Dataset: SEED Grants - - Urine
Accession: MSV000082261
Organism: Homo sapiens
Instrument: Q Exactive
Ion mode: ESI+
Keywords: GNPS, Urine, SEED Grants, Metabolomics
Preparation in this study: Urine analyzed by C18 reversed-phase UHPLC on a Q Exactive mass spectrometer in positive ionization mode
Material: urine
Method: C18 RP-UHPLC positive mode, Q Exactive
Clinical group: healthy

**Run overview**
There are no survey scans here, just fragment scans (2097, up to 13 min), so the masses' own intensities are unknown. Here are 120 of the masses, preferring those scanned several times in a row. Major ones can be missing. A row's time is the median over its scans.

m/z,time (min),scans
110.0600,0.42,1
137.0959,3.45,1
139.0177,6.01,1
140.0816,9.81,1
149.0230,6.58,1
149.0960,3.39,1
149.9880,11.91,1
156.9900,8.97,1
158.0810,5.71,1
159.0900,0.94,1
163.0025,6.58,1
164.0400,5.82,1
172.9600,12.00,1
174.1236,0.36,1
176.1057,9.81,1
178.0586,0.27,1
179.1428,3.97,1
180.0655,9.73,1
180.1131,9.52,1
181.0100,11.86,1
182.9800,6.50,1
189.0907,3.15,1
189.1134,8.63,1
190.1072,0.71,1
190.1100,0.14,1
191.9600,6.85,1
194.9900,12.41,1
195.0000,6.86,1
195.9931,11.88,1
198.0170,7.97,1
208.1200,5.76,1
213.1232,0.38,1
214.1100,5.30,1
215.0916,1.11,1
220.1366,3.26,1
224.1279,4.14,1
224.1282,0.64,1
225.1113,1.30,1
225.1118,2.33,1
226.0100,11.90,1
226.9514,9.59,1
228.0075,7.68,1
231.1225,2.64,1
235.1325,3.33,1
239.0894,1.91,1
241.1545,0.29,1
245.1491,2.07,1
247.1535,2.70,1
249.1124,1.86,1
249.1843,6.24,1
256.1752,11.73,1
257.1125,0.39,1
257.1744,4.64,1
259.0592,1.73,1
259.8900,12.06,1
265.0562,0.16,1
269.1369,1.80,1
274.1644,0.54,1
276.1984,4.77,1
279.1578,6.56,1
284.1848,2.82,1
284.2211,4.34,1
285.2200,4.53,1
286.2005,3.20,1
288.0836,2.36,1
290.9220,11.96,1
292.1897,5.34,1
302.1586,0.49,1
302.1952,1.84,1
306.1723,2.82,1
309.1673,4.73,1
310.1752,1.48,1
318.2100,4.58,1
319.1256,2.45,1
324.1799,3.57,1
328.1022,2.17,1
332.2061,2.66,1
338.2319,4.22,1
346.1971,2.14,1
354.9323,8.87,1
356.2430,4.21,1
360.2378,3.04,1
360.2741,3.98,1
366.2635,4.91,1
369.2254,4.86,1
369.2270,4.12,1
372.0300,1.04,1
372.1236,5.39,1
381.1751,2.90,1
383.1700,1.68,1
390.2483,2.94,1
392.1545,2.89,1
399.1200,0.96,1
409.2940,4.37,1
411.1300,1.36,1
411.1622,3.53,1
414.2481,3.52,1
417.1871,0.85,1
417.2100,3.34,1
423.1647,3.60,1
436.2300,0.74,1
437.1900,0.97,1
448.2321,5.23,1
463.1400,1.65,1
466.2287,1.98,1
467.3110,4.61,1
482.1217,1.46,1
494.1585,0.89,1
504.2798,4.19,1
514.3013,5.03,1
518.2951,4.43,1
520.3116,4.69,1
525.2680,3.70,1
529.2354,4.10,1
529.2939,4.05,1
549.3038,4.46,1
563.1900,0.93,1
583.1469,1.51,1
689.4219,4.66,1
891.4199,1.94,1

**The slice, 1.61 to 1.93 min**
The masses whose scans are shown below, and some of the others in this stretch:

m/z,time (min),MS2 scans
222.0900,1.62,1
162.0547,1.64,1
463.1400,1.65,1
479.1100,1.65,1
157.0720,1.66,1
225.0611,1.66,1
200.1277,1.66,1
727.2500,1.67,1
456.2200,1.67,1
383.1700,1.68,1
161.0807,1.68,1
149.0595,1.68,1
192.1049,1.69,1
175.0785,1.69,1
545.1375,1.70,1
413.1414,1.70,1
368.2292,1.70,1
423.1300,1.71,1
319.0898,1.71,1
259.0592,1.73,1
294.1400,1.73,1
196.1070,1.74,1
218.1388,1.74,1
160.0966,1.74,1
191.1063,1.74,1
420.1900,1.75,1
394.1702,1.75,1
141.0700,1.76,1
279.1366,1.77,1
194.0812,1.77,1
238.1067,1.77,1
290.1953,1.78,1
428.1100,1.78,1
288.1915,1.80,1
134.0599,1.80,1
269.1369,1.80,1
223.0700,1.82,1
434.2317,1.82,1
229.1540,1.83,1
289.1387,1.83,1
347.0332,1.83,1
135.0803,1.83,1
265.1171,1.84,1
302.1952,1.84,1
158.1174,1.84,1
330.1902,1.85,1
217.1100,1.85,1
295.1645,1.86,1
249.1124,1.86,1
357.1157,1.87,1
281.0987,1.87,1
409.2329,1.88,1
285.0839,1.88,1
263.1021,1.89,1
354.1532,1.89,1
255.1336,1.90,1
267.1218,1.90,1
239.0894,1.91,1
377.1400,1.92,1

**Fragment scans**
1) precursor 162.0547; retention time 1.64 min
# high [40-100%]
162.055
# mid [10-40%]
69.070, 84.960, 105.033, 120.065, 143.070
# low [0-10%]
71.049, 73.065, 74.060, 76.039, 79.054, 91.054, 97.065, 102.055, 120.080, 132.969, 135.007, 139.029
Composition C9H8NO2+; not identified further.

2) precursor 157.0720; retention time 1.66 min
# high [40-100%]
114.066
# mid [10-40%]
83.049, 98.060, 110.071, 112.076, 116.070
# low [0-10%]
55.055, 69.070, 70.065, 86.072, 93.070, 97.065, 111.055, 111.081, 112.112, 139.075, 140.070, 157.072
Composition C5H9N4O2+; not identified further.
Fragment ions:
  70.065 = C4H8N+ (CHN3O2 lost)
  86.072 = C3H8N3+ (C2HNO2 lost)
  114.066 = C4H8N3O+ (HNCO lost)
  157.072 = precursor

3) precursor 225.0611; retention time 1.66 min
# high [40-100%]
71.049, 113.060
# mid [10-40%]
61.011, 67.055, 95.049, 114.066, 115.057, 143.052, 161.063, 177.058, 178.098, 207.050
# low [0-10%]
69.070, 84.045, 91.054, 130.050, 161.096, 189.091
Likely formula C8H16O3S2 ([M+H]+, ion C8H17O3S2+).
Fragment ions:
  61.011 = C2H5S+
  67.055 = C5H7+
  69.070 = C5H9+
  71.049 = C4H7O+
  91.054 = C7H7+
  95.049 = C6H7O+
  113.060 = C6H9O2+
  115.057 = C6H11S+
  143.052 = C7H11OS+
  161.063 = C7H13O2S+ (CH4OS lost)
  177.058 = C7H13O3S+ (CH4S lost)
  207.050 = C8H15O2S2+ (H2O lost)

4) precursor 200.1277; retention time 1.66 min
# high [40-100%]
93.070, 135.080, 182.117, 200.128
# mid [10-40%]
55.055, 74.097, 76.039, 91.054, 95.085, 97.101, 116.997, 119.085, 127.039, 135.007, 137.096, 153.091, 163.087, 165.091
Composition C10H18NO3+; not identified further.
Fragment ions:
  55.055 = C4H7+
  74.097 = C4H12N+
  76.039 = C2H6NO2+
  91.054 = C7H7+
  93.070 = C7H9+
  95.085 = C7H11+
  97.101 = C7H13+
  119.085 = C9H11+
  127.039 = C6H7O3+ (C4H11N lost)
  135.080 = C9H11O+
  137.096 = C9H13O+ (CH5NO2 lost)
  153.091 = C9H13O2+ (CH5NO lost)
  165.091 = C10H13O2+ (H2O + NH3 lost)
  182.117 = C10H16NO2+ (H2O lost)
  200.128 = precursor

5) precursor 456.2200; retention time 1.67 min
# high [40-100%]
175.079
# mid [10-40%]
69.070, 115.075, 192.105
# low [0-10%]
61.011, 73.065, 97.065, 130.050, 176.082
Fragments with one fitting formula: 130.050 C5H8NO3+, 115.075 C6H11O2+, 97.065 C6H9O+, 69.070 C5H9+.

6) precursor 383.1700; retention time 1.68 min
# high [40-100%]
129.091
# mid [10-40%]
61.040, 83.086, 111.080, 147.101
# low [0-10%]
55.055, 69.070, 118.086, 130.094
Fragments with one fitting formula: 147.101 C7H15O3+, 129.091 C7H13O2+, 111.080 C7H11O+, 83.086 C6H11+. Tentative formulas, best first: C20H23N4O4+ 0.08.

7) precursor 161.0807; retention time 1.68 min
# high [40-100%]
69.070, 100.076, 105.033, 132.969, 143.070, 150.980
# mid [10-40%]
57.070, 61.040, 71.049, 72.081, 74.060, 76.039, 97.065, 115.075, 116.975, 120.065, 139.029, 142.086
Likely formula C7H12O4 ([M+H]+, ion C7H13O4+). Some main peaks are unassigned, so the spectrum may be mixed.

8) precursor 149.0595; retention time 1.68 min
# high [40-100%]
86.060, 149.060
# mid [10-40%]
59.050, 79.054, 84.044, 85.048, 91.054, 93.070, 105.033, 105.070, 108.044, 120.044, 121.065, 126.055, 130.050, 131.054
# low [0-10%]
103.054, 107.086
Composition C9H9O2+; not identified further.

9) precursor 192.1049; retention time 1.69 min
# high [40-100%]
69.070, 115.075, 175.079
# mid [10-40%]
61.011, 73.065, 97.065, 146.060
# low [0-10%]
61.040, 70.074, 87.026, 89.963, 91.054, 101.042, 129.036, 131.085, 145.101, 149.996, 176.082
Composition C8H18NO2S+; not identified further.
Fragment ions:
  61.011 = C2H5S+
  69.070 = C5H9+
  73.065 = C4H9O+
  87.026 = C4H7S+
  91.054 = C7H7+
  97.065 = C6H9O+
  115.075 = C6H11O2+ (C2H7NS lost)
  175.079 = C8H15O2S+ (NH3 lost)

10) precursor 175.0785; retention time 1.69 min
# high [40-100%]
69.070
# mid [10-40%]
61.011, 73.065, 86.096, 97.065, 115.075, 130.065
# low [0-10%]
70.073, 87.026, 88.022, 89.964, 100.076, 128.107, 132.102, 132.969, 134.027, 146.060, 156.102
Fragments with one fitting formula: 115.075 C6H11O2+, 97.065 C6H9O+, 73.065 C4H9O+, 69.070 C5H9+.

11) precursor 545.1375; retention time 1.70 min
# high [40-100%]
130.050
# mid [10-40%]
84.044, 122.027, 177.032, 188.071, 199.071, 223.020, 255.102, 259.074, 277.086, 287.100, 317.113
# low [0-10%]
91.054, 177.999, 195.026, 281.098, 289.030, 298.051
Likely formula C21H28N4O9S2 ([M+H]+, ion C21H29N4O9S2+). Likely class: Carboxylic acids and derivatives. A better scan would help confirm this.
Chance of each structure for C21H28N4O9S2 [M+H]+:
  NC(CSSCC(NC(=O)CCC(NC(=O)Cc1ccccc1)C(=O)O)C(=O)NCC(=O)O)C(=O)O (in silico): 0.16
  not listed: 0.84
Fragment ions:
  84.044 = C4H6NO+
  91.054 = C7H7+
  122.027 = C3H8NO2S+
  130.050 = C5H8NO3+
  177.032 = C5H9N2O3S+
  188.071 = C11H10NO2+
  199.071 = C8H11N2O4+
  298.051 = C8H16N3O5S2+

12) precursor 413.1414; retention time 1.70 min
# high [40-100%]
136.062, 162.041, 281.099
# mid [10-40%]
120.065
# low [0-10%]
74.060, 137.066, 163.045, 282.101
N6-Threonylcarbamoyladenosine, C15H20N6O8, [M+H]+, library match (level 2). SMILES CC(O)C(NC(=O)Nc1ncnc2c1ncn2C1OC(CO)C(O)C1O)C(=O)O. Compound class: Nucleosides, nucleotides, and analogues > Purine nucleosides.
Fragment ions:
  74.060 = C3H8NO+
  120.065 = C4H10NO3+ (piece *NC(C(=O)O)C(C)O)
  136.062 = C5H6N5+ protonated adenine
  162.041 = C6H4N5O+
  281.099 = C10H13N6O4+ (piece *n1cnc2c(NC(=O)NC(C(=O)O)C(C)O)ncnc21)

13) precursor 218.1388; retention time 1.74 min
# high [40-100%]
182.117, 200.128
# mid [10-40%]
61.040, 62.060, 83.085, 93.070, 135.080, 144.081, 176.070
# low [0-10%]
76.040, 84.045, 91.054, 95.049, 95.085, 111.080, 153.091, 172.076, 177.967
Ion formula probably C10H20NO4+.
Fragment ions:
  62.060 = C2H8NO+
  76.040 = C2H6NO2+
  83.085 = C6H11+
  84.045 = C4H6NO+
  91.054 = C7H7+
  93.070 = C7H9+
  95.049 = C6H7O+
  95.085 = C7H11+
  111.080 = C7H11O+
  135.080 = C9H11O+
  153.091 = C9H13O2+
  182.117 = C10H16NO2+ (2 H2O lost)
  200.128 = C10H18NO3+ (H2O lost)

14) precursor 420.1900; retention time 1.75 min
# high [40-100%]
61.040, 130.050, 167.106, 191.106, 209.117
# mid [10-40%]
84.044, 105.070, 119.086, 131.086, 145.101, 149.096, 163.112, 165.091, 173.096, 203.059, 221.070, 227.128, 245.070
Fragments with one fitting formula: 163.112 C11H15O+, 149.096 C10H13O+, 145.101 C11H13+, 131.086 C10H11+, 130.050 C5H8NO3+, 119.086 C9H11+, 105.070 C8H9+, 84.044 C4H6NO+. Commonly read as 84.044 (glutamate or glutamine fragment), though other structures fit.

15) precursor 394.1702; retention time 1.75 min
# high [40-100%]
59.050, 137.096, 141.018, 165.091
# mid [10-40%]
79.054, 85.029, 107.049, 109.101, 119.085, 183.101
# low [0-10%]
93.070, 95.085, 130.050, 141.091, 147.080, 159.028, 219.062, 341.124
Likely formula C16H24O10 ([M+NH4]+, ion C16H28NO10+).
Fragment ions:
  59.050 = C3H7O+
  79.054 = C6H7+
  85.029 = C4H5O2+
  93.070 = C7H9+
  95.085 = C7H11+
  107.049 = C7H7O+
  109.101 = C8H13+
  119.085 = C9H11+
  137.096 = C9H13O+
  141.018 = C6H5O4+
  141.091 = C8H13O2+
  147.080 = C10H11O+
  159.028 = C6H7O5+
  165.091 = C10H13O2+
  183.101 = C10H15O3+
  341.124 = C16H21O8+ (2 H2O + NH3 lost)

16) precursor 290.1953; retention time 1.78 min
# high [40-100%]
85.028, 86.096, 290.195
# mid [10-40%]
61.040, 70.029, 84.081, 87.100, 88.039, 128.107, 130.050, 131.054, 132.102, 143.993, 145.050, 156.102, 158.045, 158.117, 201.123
[M+H]+ of CAR 7:0;O, C14H27NO5 (rule-based lipid annotation).
Fragment ions:
  70.029 = C3H4NO+
  84.081 = C5H10N+
  85.028 = C4H5O2+
  86.096 = C5H12N+
  88.039 = C3H6NO2+
  128.107 = C7H14NO+
  130.050 = C5H8NO3+
  132.102 = C6H14NO2+
  145.050 = C6H9O4+
  156.102 = C8H14NO2+
  158.045 = C6H8NO4+
  158.117 = C8H16NO2+
  290.195 = precursor

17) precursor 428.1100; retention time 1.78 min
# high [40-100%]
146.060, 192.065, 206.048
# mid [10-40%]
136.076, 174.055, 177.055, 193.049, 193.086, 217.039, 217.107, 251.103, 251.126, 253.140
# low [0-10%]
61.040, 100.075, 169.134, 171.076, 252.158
Fragments with one fitting formula: 171.076 C7H11N2O3+, 169.134 C9H17N2O+, 136.076 C8H10NO+. Commonly read as 136.076 (tyrosine immonium), though other structures fit.

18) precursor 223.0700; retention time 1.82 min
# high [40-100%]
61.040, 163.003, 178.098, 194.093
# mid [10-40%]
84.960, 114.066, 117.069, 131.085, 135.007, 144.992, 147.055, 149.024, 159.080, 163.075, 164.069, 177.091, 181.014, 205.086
Fragments with one fitting formula: 114.066 C4H8N3O+.

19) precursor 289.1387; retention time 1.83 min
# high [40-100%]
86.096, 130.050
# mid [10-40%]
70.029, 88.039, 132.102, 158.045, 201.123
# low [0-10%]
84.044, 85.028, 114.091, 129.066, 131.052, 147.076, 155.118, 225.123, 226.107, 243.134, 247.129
Likely formula C12H20N2O6 ([M+H]+, ion C12H21N2O6+). Likely class: Carboxylic acids and derivatives.
Fragment ions:
  70.029 = C3H4NO+
  84.044 = C4H6NO+
  85.028 = C4H5O2+
  86.096 = C5H12N+
  88.039 = C3H6NO2+
  114.091 = C6H12NO+
  129.066 = C5H9N2O2+
  130.050 = C5H8NO3+
  132.102 = C6H14NO2+
  147.076 = C5H11N2O3+
  155.118 = C8H15N2O+
  158.045 = C6H8NO4+
  201.123 = C9H17N2O3+ (C3H4O3 lost)
  225.123 = C11H17N2O3+ (CH2O2 + H2O lost)
  226.107 = C11H16NO4+ (CH5NO2 lost)
  243.134 = C11H19N2O4+ (CH2O2 lost)
  247.129 = C10H19N2O5+ (C2H2O lost)

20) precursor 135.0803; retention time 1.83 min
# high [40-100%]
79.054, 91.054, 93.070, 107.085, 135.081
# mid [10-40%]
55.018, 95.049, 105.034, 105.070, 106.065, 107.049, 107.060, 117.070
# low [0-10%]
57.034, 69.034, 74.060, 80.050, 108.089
Composition C9H11O+; not identified further. A better scan would help confirm this.
Fragment ions:
  55.018 = C3H3O+ (C6H8 lost)
  57.034 = C3H5O+ (C6H6 lost)
  69.034 = C4H5O+ (C5H6 lost)
  79.054 = C6H7+ (C3H4O lost)
  91.054 = C7H7+ (C2H4O lost)
  93.070 = C7H9+ (C2H2O lost)
  95.049 = C6H7O+ (C3H4 lost)
  105.034 = C7H5O+ (C2H6 lost)
  105.070 = C8H9+ (CH2O lost)
  107.049 = C7H7O+ (C2H4 lost)
  107.085 = C8H11+ (CO lost)
  117.070 = C9H9+ (H2O lost)
  135.081 = precursor

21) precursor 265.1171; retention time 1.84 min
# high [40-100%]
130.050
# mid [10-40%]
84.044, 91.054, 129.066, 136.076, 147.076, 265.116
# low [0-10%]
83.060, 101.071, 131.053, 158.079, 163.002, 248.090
[M+H]+ of Phenylacetylglutamine (C13H16N2O4); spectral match. NC(=O)CCC(NC(=O)Cc1ccccc1)C(=O)O.
Fragment ions:
  83.060 = C4H7N2+
  84.044 = C4H6NO+
  91.054 = C7H7+ benzyl/tropylium
  101.071 = C4H9N2O+
  129.066 = C5H9N2O2+
  130.050 = C5H8NO3+ (piece *C(CCC(N)=O)C(=O)O)
  136.076 = C8H10NO+ (piece *NC(=O)Cc1ccccc1)
  147.076 = C5H11N2O3+ (piece *NC(CCC(N)=O)C(=O)O)
  265.116 = precursor

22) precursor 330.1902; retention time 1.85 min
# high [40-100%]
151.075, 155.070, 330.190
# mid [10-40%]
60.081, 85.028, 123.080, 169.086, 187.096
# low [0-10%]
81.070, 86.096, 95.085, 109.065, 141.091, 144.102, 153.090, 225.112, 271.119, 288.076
A weak lead: CAR 9:2;O2, C16H27NO6, [M+H]+.
Fragment ions:
  60.081 = C3H10N+
  81.070 = C6H9+
  85.028 = C4H5O2+
  86.096 = C5H12N+
  95.085 = C7H11+
  109.065 = C7H9O+
  123.080 = C8H11O+
  141.091 = C8H13O2+
  144.102 = C7H14NO2+
  151.075 = C9H11O2+
  153.090 = C9H13O2+
  155.070 = C8H11O3+
  169.086 = C9H13O3+
  187.096 = C9H15O4+
  225.112 = C12H17O4+
  271.119 = C13H19O6+ (C3H9N lost)
  330.190 = precursor

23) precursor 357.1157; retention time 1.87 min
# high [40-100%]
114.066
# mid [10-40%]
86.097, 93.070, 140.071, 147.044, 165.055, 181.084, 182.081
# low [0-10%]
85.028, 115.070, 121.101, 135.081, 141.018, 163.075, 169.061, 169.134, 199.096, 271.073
Neutral losses: C6H8O6 to 181.084. Fragments with one fitting formula: 141.018 C6H5O4+, 140.071 C7H10NO2+, 135.081 C9H11O+, 114.066 C4H8N3O+, 93.070 C7H9+, 86.097 C5H12N+, 85.028 C4H5O2+. Commonly read as 86.097 (leucine or isoleucine immonium), though other structures fit. Tentative formulas, best first: C12H17N6O7+ 0.13.

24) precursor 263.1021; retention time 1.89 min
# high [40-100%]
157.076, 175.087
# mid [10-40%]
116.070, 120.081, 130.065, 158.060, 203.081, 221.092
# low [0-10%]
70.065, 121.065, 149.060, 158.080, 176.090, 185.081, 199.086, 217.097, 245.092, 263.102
Composition C13H15N2O4+; not identified further. Likely class: Indoles and derivatives.
Fragment ions:
  116.070 = C5H10NO2+
  120.081 = C8H10N+
  130.065 = C9H8N+
  157.076 = C10H9N2+
  158.060 = C10H8NO+
  175.087 = C10H11N2O+ (C3H4O3 lost)
  203.081 = C11H11N2O2+ (C2H4O2 lost)
  217.097 = C12H13N2O2+ (CH2O2 lost)
  221.092 = C11H13N2O3+ (C2H2O lost)
  245.092 = C13H13N2O3+ (H2O lost)
  263.102 = precursor

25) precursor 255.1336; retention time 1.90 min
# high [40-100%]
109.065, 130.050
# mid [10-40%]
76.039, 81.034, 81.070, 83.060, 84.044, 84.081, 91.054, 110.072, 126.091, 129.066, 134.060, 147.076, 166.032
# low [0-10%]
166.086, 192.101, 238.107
Likely formula C12H18N2O4 ([M+H]+, ion C12H19N2O4+). Likely class: Carboxylic acids and derivatives.
Fragment ions:
  76.039 = C2H6NO2+
  81.034 = C5H5O+
  81.070 = C6H9+
  83.060 = C4H7N2+
  84.044 = C4H6NO+
  84.081 = C5H10N+
  91.054 = C7H7+
  109.065 = C7H9O+
  126.091 = C7H12NO+
  129.066 = C5H9N2O2+
  130.050 = C5H8NO3+
  134.060 = C8H8NO+
  147.076 = C5H11N2O3+
  166.086 = C9H12NO2+ (C3H7NO2 lost)
  192.101 = C11H14NO2+ (CH5NO2 lost)
  238.107 = C12H16NO4+ (NH3 lost)

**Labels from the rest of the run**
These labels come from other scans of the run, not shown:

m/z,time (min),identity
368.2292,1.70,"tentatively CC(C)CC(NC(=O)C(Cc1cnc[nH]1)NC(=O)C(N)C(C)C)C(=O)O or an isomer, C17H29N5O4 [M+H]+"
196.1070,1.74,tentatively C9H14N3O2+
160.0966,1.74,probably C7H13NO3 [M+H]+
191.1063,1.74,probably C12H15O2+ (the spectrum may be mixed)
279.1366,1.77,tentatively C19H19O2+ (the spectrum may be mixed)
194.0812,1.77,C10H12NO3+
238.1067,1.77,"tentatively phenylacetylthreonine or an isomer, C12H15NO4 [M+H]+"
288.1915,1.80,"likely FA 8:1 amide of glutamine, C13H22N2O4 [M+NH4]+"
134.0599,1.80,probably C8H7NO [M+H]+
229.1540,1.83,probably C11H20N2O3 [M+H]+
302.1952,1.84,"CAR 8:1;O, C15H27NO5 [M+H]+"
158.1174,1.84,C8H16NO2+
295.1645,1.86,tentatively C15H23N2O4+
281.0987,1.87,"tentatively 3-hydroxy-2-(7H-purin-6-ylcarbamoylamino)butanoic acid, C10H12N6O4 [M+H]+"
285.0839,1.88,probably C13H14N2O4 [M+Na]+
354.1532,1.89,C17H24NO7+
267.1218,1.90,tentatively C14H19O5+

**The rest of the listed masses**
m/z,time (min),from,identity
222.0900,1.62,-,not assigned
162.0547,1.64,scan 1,probably C9H8NO2+
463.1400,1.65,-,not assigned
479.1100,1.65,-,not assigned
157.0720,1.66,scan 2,C5H9N4O2+
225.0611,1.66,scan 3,probably C8H16O3S2 [M+H]+
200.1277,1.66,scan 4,C10H18NO3+
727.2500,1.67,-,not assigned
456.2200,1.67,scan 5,not assigned
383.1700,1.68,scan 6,not assigned
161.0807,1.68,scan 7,probably C7H12O4 [M+H]+ (the spectrum may be mixed)
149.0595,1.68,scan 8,probably C9H9O2+
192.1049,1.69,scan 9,C8H18NO2S+
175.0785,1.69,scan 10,not assigned
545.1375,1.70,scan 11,probably C21H28N4O9S2 [M+H]+
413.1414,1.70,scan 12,"putatively N6-Threonylcarbamoyladenosine, C15H20N6O8 [M+H]+"
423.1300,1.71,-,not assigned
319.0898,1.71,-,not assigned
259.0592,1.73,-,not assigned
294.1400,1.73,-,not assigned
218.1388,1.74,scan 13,tentatively C10H20NO4+
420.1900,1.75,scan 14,not assigned
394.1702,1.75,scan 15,probably C16H24O10 [M+NH4]+
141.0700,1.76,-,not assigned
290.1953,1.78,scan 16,"CAR 7:0;O, C14H27NO5 [M+H]+"
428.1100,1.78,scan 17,not assigned
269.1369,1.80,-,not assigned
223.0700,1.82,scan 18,not assigned
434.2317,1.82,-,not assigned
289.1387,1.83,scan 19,probably C12H20N2O6 [M+H]+
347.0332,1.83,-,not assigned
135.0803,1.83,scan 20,probably C9H11O+
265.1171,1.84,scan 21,"putatively Phenylacetylglutamine, C13H16N2O4 [M+H]+"
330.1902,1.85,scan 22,"tentatively CAR 9:2;O2, C16H27NO6 [M+H]+"
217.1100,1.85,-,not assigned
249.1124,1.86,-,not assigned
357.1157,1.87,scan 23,not assigned
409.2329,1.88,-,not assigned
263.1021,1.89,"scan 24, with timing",probably [M+H]+ of the molecule that gives 285.0839 (C13H14N2O4)
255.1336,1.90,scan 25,probably C12H18N2O4 [M+H]+
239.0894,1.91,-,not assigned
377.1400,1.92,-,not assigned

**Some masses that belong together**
- At 1.88 min, 2 masses probably come from one molecule, C13H14N2O4: 285.0839 [M+Na]+ and 263.1021 [M+H]+.